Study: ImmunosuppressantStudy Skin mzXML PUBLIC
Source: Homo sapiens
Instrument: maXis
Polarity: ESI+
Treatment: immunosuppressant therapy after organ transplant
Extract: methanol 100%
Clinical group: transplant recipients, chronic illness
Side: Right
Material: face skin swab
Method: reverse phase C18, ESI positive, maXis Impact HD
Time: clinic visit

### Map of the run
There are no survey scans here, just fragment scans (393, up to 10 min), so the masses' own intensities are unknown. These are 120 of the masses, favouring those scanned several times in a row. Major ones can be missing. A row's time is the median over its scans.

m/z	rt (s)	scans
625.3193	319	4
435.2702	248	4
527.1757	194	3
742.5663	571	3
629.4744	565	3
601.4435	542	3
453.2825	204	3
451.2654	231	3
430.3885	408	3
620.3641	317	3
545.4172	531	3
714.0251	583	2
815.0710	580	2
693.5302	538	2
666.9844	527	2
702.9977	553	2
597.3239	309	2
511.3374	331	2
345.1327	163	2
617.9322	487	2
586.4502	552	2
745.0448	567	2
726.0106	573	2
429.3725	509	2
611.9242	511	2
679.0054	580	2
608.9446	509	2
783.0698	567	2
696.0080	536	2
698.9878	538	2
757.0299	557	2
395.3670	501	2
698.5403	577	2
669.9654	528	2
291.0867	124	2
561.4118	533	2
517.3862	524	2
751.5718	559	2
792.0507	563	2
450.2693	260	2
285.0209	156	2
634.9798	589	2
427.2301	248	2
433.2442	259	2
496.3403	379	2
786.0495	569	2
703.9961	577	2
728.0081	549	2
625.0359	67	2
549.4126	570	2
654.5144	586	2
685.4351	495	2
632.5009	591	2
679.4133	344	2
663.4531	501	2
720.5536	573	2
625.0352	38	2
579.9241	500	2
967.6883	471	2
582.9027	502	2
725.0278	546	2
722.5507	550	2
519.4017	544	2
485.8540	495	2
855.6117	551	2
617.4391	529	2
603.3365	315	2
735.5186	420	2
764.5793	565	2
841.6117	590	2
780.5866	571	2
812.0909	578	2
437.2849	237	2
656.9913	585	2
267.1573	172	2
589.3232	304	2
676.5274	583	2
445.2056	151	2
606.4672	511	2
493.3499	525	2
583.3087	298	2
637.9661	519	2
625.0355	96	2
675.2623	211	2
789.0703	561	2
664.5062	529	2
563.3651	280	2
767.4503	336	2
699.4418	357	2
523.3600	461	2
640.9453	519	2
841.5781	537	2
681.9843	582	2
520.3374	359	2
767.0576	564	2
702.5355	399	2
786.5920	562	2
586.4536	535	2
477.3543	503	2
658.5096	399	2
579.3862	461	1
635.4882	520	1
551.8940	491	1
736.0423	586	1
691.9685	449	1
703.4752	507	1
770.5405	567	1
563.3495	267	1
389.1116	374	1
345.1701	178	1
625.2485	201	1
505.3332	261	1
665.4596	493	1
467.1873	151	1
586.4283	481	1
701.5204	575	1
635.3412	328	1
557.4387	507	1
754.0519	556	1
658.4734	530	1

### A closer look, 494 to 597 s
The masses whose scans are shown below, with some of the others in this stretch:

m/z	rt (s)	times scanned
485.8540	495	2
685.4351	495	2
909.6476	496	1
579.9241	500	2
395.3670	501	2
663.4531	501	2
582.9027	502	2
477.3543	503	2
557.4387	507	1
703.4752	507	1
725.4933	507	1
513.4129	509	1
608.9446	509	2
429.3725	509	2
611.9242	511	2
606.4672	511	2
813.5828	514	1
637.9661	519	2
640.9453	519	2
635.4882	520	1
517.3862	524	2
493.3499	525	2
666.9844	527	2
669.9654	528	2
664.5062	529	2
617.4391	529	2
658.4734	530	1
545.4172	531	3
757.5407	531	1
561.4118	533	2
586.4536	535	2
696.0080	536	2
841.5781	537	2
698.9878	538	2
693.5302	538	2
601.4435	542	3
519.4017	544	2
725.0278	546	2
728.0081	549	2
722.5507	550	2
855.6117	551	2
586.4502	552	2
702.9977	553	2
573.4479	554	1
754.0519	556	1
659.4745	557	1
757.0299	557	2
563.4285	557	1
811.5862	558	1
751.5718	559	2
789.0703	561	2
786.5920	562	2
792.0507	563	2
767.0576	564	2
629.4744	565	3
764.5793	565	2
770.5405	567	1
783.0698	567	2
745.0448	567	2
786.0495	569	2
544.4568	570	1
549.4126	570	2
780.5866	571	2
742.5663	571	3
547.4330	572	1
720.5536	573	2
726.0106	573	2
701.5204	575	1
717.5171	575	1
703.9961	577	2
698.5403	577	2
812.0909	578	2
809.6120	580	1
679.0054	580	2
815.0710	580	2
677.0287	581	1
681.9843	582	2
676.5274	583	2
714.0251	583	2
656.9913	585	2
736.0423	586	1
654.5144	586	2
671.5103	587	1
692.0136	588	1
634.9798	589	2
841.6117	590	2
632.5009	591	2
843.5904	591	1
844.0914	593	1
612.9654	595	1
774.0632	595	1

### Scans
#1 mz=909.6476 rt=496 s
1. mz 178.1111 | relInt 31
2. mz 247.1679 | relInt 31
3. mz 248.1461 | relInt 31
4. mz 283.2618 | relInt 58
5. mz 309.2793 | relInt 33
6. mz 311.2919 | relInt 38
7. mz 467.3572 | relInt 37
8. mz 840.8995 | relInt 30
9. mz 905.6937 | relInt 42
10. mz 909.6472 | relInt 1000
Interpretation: Best ion formula, uncertain: C46H94NaO15+. This ion alone may not settle the call.

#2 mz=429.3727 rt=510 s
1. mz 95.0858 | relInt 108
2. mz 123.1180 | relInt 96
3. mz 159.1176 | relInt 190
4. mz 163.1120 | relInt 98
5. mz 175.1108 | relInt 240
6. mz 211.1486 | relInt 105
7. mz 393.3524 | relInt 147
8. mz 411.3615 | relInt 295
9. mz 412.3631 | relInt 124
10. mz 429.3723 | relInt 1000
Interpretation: Tentatively CCC(CCC(C)C1CCC2C3C(=O)C=C4CC(O)CCC4(C)C3CCC12C)C(C)C or a related isomer (C29H48O2, [M+H]+). (p = 0.50). Class: Steroids and steroid derivatives.
Possible structures for C29H48O2 [M+H]+ (probability): CCC(CCC(C)C1CCC2C3C(=O)C=C4CC(O)CCC4(C)C3CCC12C)C(C)C: 24%; 6alpha-hydroxystigmast-4-en-3-one, CCC(CCC(C)C1CCC2C3CC(O)C4=CC(=O)CCC4(C)C3CCC12C)C(C)C: 10%; CCC(CCC(C)C1CCC2C3C(C=O)=C4CC(O)CCC4(C)C3CCC12C)C(C)C: 5%; not listed: 61%
Peak assignments: 95.0858 = C7H11+; 159.1176 = C12H15+; 163.1120 = C11H15O+; 175.1108 = C12H15O+; 211.1486 = C16H19+; 393.3524 = C29H45+ loss of 2 H2O; 411.3615 = C29H47O+ loss of H2O; 429.3723 = precursor

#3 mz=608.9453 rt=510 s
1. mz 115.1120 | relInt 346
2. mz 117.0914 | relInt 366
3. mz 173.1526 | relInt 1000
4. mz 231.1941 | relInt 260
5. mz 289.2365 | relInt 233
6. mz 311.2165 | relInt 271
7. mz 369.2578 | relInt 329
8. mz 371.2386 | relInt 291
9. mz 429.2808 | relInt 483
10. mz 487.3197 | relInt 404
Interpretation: Fragments with one fitting formula: 117.0914 C6H13O2+.

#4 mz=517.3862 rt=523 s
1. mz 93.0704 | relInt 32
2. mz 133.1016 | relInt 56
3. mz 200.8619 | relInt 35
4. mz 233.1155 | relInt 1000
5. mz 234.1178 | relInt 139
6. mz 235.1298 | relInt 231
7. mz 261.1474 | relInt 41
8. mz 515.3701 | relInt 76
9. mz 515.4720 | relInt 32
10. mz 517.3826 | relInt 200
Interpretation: Ion C30H54NaO5+, likely [M+Na]+ of C30H54O5; structure open. A better scan would help confirm this. (p = 0.82).
Peak assignments: 133.1016 = C10H13+; 233.1155 = C12H18NaO3+; 235.1298 = C12H20NaO3+; 517.3826 = precursor

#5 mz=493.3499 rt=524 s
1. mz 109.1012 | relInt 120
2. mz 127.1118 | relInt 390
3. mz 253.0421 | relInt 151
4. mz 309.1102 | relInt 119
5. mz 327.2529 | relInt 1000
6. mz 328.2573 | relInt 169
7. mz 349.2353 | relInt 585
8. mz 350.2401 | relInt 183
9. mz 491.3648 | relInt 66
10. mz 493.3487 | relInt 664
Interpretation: Best ion formula, uncertain: C27H50NaO6+.
Peak assignments: 109.1012 = C8H13+; 127.1118 = C8H15O+; 327.2529 = C19H35O4+; 349.2353 = C19H34NaO4+; 493.3487 = precursor

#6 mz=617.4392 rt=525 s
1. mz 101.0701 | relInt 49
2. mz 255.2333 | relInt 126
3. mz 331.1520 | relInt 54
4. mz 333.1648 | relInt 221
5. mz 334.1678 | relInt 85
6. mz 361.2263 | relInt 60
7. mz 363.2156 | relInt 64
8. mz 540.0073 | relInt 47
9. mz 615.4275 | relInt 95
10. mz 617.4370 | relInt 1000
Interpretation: Fragments with one fitting formula: 101.0701 C4H9N2O+.

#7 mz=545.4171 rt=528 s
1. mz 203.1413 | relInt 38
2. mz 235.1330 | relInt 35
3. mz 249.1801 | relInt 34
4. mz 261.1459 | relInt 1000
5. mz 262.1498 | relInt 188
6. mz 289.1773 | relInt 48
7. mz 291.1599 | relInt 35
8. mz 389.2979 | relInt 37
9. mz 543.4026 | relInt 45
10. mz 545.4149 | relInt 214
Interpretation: Best ion formula, uncertain: C32H58NaO5+. (p = 0.80).
Peak assignments: 261.1459 = C14H22NaO3+; 289.1773 = C16H26NaO3+; 545.4149 = precursor

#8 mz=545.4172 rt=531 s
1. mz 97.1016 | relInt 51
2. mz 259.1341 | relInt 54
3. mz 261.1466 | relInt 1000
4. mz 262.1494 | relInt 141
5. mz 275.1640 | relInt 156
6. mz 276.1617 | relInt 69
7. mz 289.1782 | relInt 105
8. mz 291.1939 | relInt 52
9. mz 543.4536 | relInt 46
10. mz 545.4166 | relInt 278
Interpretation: Best ion formula, uncertain: C32H58NaO5+. (p = 0.80).
Peak assignments: 97.1016 = C7H13+; 261.1466 = C14H22NaO3+; 275.1640 = C17H23O3+; 545.4166 = precursor

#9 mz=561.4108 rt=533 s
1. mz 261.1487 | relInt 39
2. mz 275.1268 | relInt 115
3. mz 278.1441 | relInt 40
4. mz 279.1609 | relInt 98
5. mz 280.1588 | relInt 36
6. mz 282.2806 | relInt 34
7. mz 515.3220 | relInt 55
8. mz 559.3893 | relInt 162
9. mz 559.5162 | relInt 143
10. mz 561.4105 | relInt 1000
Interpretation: Best ion formula, uncertain: C32H58NaO6+. This ion alone may not settle the call.

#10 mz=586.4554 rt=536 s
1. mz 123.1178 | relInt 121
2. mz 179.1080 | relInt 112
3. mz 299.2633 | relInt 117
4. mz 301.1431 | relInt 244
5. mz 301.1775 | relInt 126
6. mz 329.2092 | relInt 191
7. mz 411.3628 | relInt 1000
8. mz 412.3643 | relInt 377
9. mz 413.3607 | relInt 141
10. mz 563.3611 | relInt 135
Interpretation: Best ion formula, uncertain: C37H61O5+. The selected precursor is its M+1 isotope peak. (p = 0.62)

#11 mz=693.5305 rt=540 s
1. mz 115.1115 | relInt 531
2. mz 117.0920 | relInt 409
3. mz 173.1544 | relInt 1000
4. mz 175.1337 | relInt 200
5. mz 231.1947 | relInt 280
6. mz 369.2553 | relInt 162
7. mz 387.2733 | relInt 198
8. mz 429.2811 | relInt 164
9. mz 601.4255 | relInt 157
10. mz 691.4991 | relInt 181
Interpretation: Fragments with one fitting formula: 173.1544 C10H21O2+, 117.0920 C6H13O2+.

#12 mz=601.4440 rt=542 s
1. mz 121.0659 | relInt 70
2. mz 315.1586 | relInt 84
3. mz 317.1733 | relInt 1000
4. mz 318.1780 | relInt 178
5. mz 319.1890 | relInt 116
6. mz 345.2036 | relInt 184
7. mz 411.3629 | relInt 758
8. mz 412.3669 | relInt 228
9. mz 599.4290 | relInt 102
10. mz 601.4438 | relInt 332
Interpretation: Best ion formula, uncertain: C37H61O6+. A better scan would help confirm this. (p = 0.74).
Peak assignments: 121.0659 = C8H9O+; 315.1586 = C19H23O4+; 317.1733 = C19H25O4+; 319.1890 = C19H27O4+; 411.3629 = C29H47O+; 601.4438 = precursor

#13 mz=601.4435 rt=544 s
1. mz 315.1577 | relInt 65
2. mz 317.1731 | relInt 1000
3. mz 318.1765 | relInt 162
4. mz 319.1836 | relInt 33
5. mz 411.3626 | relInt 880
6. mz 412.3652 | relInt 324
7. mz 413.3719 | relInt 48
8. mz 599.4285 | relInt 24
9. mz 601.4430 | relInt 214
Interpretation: Best ion formula, uncertain: C37H61O6+. A better scan would help confirm this. (p = 0.57).
Peak assignments: 315.1577 = C19H23O4+; 317.1731 = C19H25O4+; 411.3626 = C29H47O+; 601.4430 = precursor

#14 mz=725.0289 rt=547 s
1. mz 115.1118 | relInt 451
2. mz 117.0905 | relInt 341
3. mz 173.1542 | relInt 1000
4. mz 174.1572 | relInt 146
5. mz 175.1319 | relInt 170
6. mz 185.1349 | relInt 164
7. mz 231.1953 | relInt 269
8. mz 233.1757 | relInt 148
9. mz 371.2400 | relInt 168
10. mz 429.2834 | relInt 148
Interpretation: Fragments with one fitting formula: 173.1542 C10H21O2+.

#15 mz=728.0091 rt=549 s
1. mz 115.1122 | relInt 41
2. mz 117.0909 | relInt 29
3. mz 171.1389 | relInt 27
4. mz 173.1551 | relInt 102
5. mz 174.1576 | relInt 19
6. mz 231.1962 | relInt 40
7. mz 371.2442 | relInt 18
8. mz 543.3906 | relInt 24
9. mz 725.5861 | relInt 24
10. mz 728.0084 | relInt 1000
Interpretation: Fragments with one fitting formula: 171.1389 C10H19O2+, 115.1122 C7H15O+.

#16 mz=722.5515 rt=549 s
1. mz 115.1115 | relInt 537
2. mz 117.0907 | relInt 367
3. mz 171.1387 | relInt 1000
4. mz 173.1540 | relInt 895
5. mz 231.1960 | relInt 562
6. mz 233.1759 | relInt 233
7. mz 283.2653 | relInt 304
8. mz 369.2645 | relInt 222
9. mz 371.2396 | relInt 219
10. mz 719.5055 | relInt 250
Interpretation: Tentative formulas, best first: C37H76N3O10+ 0.15. Fragments with one fitting formula: 171.1387 C10H19O2+.

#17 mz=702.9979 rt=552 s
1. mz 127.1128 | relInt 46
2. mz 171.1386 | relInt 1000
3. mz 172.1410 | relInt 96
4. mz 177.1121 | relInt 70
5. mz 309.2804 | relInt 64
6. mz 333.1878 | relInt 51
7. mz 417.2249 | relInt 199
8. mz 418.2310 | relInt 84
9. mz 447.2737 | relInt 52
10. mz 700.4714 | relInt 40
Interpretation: Tentative formulas, best first: C20H23BrF3O19+ 1.00. The first would be C20H22BrF3O19 as [M+H]+. If C20H23BrF3O19+: assigned ions: 177.1121 C8H17O4+, 171.1386 C10H19O2+, 127.1128 C8H15O+.

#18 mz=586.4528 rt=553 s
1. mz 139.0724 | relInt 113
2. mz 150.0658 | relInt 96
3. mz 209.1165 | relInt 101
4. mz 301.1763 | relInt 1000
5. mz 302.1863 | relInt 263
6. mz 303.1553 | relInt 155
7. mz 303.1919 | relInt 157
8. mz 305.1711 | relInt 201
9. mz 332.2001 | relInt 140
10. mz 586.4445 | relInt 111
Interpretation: Best ion formula, uncertain: C29H64NO10+. This spectrum alone may not be enough to confirm it. Much of the strong signal is not assigned to this ion.

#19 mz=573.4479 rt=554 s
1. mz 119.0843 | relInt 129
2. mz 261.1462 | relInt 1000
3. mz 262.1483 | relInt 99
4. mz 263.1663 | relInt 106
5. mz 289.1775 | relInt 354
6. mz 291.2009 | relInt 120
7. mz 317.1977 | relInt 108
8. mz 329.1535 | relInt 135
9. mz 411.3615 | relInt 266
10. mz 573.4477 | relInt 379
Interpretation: Best ion formula, uncertain: C36H61O5+. A better scan would help confirm this.

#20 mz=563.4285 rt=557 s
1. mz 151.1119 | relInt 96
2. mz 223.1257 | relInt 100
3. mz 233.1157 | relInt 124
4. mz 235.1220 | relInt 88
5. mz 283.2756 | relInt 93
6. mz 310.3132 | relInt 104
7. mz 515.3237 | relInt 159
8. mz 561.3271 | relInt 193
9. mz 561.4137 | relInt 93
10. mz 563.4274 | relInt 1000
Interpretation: Best ion formula, uncertain: C32H60NaO6+. A better scan would help confirm this.

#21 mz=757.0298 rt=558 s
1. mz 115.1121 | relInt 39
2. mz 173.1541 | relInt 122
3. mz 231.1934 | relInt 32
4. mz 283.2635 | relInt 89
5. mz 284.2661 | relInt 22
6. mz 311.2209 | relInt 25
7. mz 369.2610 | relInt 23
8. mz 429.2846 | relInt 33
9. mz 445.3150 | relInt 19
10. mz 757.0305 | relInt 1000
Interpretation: Fragments with one fitting formula: 173.1541 C10H21O2+, 115.1121 C7H15O+.

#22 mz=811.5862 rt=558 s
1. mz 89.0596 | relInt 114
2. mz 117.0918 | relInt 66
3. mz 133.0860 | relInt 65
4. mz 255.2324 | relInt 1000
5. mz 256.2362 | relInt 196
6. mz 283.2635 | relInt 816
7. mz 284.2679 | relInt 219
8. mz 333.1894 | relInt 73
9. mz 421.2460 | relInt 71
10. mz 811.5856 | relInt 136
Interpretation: Fragments with one fitting formula: 117.0918 C6H13O2+, 89.0596 C4H9O2+.

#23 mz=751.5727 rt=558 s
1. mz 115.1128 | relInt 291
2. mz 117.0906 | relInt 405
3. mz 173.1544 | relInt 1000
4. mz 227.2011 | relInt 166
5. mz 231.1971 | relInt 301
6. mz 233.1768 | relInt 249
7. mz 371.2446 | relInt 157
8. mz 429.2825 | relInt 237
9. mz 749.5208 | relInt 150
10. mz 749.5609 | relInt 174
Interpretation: Fragments with one fitting formula: 173.1544 C10H21O2+, 115.1128 C7H15O+.

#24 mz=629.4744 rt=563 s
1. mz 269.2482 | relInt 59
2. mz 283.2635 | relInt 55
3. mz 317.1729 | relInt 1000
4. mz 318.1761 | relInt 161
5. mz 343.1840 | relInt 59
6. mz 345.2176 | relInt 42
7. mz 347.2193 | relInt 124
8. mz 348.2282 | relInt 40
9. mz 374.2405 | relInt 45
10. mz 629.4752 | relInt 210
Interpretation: Ion C37H66NaO6+, likely [M+Na]+ of C37H66O6; structure open. This ion alone may not settle the call. (p = 0.73).
Peak assignments: 269.2482 = C17H33O2+; 283.2635 = C18H35O2+; 347.2193 = C19H32NaO4+; 629.4752 = precursor

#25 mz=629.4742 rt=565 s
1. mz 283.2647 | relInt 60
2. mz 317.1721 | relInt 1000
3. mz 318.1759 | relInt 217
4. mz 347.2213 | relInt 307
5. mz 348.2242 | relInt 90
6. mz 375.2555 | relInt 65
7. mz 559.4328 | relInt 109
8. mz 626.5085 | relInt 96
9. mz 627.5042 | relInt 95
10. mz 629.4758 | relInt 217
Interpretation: Tentatively CCCCCCCCCCCCCCC(O)C1CCC(C2CCC(C(O)CCCCCCCCC3=CC(C)OC3=O)O2)O1 or a related isomer (C37H66O6, [M+Na]+). (p = 0.51). Class: Fatty Acyls. This ion alone may not settle the call.
Peak assignments: 283.2647 = C18H35O2+; 317.1721 = C17H26NaO4+; 375.2555 = C23H35O4+; 629.4758 = precursor

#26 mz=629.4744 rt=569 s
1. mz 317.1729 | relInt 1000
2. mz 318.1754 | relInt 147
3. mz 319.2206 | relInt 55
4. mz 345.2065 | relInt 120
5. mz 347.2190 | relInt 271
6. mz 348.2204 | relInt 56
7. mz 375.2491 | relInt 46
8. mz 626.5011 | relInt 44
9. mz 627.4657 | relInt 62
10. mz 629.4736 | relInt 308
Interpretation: Best ion formula, uncertain: C37H66NaO6+. This ion alone may not settle the call. (p = 0.51).
Peak assignments: 345.2065 = C21H29O4+; 347.2190 = C19H32NaO4+; 375.2491 = C21H36NaO4+; 629.4736 = precursor

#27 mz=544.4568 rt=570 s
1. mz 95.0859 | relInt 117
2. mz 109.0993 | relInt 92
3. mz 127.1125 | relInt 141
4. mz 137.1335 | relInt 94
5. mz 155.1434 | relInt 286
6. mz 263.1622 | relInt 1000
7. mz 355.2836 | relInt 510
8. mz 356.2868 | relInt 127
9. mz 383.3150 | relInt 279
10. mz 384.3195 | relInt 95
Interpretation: The ion is C31H62NO6+. (p = 0.99). Class: Glycerolipids.
Peak assignments: 95.0859 = C7H11+; 127.1125 = C8H15O+; 137.1335 = C10H17+; 155.1434 = C10H19O+; 355.2836 = C21H39O4+; 383.3150 = C23H43O4+

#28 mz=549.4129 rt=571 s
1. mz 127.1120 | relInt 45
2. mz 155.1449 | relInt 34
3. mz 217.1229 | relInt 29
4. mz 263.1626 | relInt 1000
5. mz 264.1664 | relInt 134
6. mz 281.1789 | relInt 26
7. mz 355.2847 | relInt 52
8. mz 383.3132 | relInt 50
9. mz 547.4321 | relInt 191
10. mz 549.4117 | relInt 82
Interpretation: Ion C31H58NaO6+, likely [M+Na]+ of C31H58O6; structure open. (p = 0.95). Class: Glycerolipids.
Peak assignments: 127.1120 = C8H15O+; 355.2847 = C21H39O4+; 383.3132 = C21H44NaO4+; 549.4117 = precursor

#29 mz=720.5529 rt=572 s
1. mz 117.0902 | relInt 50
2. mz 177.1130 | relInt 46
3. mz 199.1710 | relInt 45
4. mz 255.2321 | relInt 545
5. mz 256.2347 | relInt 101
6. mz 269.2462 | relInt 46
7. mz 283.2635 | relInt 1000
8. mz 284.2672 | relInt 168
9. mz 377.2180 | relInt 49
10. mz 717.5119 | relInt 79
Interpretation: Best ion formula, uncertain: C39H79NO8P+. (p = 0.73).
Peak assignments: 117.0902 = C6H13O2+; 255.2321 = C16H31O2+; 269.2462 = C17H33O2+; 283.2635 = C18H35O2+

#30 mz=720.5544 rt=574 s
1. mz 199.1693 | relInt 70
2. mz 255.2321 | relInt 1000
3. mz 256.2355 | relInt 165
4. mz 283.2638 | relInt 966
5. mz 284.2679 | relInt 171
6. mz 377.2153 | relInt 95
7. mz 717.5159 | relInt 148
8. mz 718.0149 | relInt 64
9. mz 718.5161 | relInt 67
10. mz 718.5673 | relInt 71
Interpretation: Best ion formula, uncertain: C39H79NO8P+. (p = 0.73).
Peak assignments: 199.1693 = C12H23O2+; 255.2321 = C16H31O2+; 283.2638 = C18H35O2+

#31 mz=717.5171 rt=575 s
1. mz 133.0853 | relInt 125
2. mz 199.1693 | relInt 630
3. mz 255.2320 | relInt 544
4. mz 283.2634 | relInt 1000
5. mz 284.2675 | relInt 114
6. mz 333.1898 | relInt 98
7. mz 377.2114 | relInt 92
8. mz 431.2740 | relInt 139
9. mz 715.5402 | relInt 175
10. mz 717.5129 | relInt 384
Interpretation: Tentative formulas, best first: C38H74N2O8P+ 0.15.

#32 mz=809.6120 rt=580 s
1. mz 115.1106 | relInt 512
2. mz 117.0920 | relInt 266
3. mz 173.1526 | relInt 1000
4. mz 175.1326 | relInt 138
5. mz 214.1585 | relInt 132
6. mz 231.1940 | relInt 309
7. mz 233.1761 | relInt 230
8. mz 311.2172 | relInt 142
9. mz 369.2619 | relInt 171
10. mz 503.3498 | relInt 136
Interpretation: Fragments with one fitting formula: 117.0920 C6H13O2+.

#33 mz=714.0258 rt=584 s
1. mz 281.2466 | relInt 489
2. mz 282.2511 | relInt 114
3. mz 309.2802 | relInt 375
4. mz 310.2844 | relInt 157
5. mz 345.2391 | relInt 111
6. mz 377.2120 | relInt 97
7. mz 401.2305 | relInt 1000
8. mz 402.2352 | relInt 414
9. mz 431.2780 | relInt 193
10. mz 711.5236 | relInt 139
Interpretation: Unassigned.

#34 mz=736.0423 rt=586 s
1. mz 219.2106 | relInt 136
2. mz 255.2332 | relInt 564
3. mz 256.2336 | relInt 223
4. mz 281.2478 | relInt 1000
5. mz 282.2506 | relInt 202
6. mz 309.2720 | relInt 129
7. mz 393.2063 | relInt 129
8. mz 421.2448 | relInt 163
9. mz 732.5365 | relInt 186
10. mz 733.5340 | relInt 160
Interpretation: No confident match or formula.

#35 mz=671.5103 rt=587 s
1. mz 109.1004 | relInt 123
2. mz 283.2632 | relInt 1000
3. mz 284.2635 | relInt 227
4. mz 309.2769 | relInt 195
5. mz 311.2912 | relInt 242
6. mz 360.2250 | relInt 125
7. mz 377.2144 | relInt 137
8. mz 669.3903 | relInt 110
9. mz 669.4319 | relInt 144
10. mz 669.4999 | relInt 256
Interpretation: Best ion formula, uncertain: C38H71O9+. (p = 0.53).
Peak assignments: 109.1004 = C8H13+; 283.2632 = C18H35O2+; 309.2769 = C20H37O2+

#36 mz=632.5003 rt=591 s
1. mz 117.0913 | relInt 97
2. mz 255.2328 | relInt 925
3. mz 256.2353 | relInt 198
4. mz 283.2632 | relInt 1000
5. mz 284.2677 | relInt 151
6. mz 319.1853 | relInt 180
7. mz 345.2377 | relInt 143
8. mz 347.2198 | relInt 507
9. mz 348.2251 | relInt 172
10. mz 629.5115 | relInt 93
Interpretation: Best ion formula, uncertain: C35H71NO6P+. (p = 0.53).
Peak assignments: 117.0913 = C6H13O2+; 255.2328 = C16H31O2+; 283.2632 = C18H35O2+

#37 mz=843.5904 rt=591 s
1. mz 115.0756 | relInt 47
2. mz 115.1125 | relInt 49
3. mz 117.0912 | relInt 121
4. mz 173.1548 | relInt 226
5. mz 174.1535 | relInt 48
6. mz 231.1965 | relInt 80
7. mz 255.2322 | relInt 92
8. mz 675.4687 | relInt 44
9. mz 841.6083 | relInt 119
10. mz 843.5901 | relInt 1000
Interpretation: Fragments with one fitting formula: 173.1548 C10H21O2+, 115.1125 C7H15O+.

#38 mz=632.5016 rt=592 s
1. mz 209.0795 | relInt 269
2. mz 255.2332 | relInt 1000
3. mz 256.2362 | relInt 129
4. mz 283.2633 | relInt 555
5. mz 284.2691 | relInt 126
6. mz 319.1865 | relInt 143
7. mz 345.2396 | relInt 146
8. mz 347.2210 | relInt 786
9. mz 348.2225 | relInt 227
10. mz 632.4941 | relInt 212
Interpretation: No annotation.

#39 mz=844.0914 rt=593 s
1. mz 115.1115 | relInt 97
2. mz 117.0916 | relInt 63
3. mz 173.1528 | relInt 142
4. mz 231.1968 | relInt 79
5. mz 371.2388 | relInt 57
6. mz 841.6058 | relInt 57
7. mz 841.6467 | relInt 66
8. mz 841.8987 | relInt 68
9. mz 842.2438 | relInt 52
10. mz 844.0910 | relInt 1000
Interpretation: Fragments with one fitting formula: 117.0916 C6H13O2+.

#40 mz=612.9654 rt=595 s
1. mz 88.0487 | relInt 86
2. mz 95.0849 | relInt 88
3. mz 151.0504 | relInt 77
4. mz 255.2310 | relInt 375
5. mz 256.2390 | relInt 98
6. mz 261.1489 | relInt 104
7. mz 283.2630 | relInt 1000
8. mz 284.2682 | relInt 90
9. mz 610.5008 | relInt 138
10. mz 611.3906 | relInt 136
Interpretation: Fragments with one fitting formula: 95.0849 C7H11+.

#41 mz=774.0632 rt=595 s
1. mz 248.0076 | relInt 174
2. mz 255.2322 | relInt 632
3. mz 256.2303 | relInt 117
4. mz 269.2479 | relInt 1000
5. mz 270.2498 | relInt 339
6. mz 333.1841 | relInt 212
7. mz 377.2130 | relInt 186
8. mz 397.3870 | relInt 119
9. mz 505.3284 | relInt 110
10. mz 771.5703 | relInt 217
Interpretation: Unknown.

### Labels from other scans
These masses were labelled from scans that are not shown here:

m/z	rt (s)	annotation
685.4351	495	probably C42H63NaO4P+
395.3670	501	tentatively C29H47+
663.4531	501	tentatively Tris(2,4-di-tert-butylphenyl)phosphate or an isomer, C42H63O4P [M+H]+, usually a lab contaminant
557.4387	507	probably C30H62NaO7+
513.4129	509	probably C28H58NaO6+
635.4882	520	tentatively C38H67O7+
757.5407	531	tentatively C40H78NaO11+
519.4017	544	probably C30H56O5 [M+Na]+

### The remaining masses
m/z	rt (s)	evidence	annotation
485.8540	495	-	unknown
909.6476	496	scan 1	tentatively C46H94NaO15+
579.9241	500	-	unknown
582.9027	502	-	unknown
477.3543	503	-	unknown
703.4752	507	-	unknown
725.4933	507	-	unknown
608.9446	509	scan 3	unknown
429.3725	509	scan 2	tentatively CCC(CCC(C)C1CCC2C3C(=O)C=C4CC(O)CCC4(C)C3CCC12C)C(C)C or an isomer, C29H48O2 [M+H]+
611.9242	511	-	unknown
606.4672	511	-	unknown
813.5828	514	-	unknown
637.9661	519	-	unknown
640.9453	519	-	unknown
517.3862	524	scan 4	probably C30H54O5 [M+Na]+
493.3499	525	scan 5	tentatively C27H50NaO6+
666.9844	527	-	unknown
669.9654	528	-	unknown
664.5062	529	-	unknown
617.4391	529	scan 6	unknown
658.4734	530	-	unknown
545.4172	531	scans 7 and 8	tentatively C32H58NaO5+
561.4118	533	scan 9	tentatively C32H58NaO6+
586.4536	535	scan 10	perhaps an isotope peak of C37H61O5+
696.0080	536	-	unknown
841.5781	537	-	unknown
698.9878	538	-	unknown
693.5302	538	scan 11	unknown
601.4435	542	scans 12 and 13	tentatively C37H61O6+
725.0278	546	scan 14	unknown
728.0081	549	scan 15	unknown
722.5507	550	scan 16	unknown
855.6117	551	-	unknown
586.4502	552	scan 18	tentatively C29H64NO10+ (the spectrum may be mixed)
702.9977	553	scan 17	unknown
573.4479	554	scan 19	tentatively C36H61O5+
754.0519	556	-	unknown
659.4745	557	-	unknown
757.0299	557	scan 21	unknown
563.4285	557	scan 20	tentatively C32H60NaO6+
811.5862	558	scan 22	unknown
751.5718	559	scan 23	unknown
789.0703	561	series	likely a PEG-type polymer or detergent, in a series with steps of C2H4O
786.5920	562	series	likely a PEG-type polymer or detergent, in a series with steps of C2H4O
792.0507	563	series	likely a PEG-type polymer or detergent, in a series with steps of C2H4O
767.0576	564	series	likely a PEG-type polymer or detergent, in a series with steps of C2H4O
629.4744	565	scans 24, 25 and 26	tentatively CCCCCCCCCCCCCCC(O)C1CCC(C2CCC(C(O)CCCCCCCCC3=CC(C)OC3=O)O2)O1 or an isomer, C37H66O6 [M+Na]+
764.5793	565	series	likely a PEG-type polymer or detergent, in a series with steps of C2H4O
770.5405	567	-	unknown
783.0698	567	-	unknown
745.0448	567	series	likely a PEG-type polymer or detergent, in a series with steps of C2H4O
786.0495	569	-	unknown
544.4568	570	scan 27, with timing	probably [M+NH4]+ of the molecule that gives 549.4126 (C31H58O6)
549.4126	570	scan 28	probably C31H58O6 [M+Na]+
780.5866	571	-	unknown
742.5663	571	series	likely a PEG-type polymer or detergent, in a series with steps of C2H4O
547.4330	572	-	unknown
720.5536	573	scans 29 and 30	tentatively C39H79NO8P+, in a PEG-type series, so probably a contaminant
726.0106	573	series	likely a PEG-type polymer or detergent, in a series with steps of C2H4O
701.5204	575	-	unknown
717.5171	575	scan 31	unknown
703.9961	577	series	likely a PEG-type polymer or detergent, in a series with steps of C2H4O
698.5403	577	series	likely a PEG-type polymer or detergent, in a series with steps of C2H4O
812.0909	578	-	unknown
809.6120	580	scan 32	unknown
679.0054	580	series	likely a PEG-type polymer or detergent, in a series with steps of C2H4O
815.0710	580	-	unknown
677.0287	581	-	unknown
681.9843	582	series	likely a PEG-type polymer or detergent, in a series with steps of C2H4O
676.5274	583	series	likely a PEG-type polymer or detergent, in a series with steps of C2H4O
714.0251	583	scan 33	unknown
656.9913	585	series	likely a PEG-type polymer or detergent, in a series with steps of C2H4O
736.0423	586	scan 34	unknown
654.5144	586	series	likely a PEG-type polymer or detergent, in a series with steps of C2H4O
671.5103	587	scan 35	tentatively C38H71O9+
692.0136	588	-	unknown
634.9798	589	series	likely a PEG-type polymer or detergent, in a series with steps of C2H4O
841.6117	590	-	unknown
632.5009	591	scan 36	tentatively C35H71NO6P+, in a PEG-type series, so probably a contaminant
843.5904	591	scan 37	unknown
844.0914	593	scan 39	unknown
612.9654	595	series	likely a PEG-type polymer or detergent, in a series with steps of C2H4O
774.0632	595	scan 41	unknown

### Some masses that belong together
- At 570 s, 2 masses probably come from one molecule, C31H58O6: 549.4126 [M+Na]+ and 544.4568 [M+NH4]+.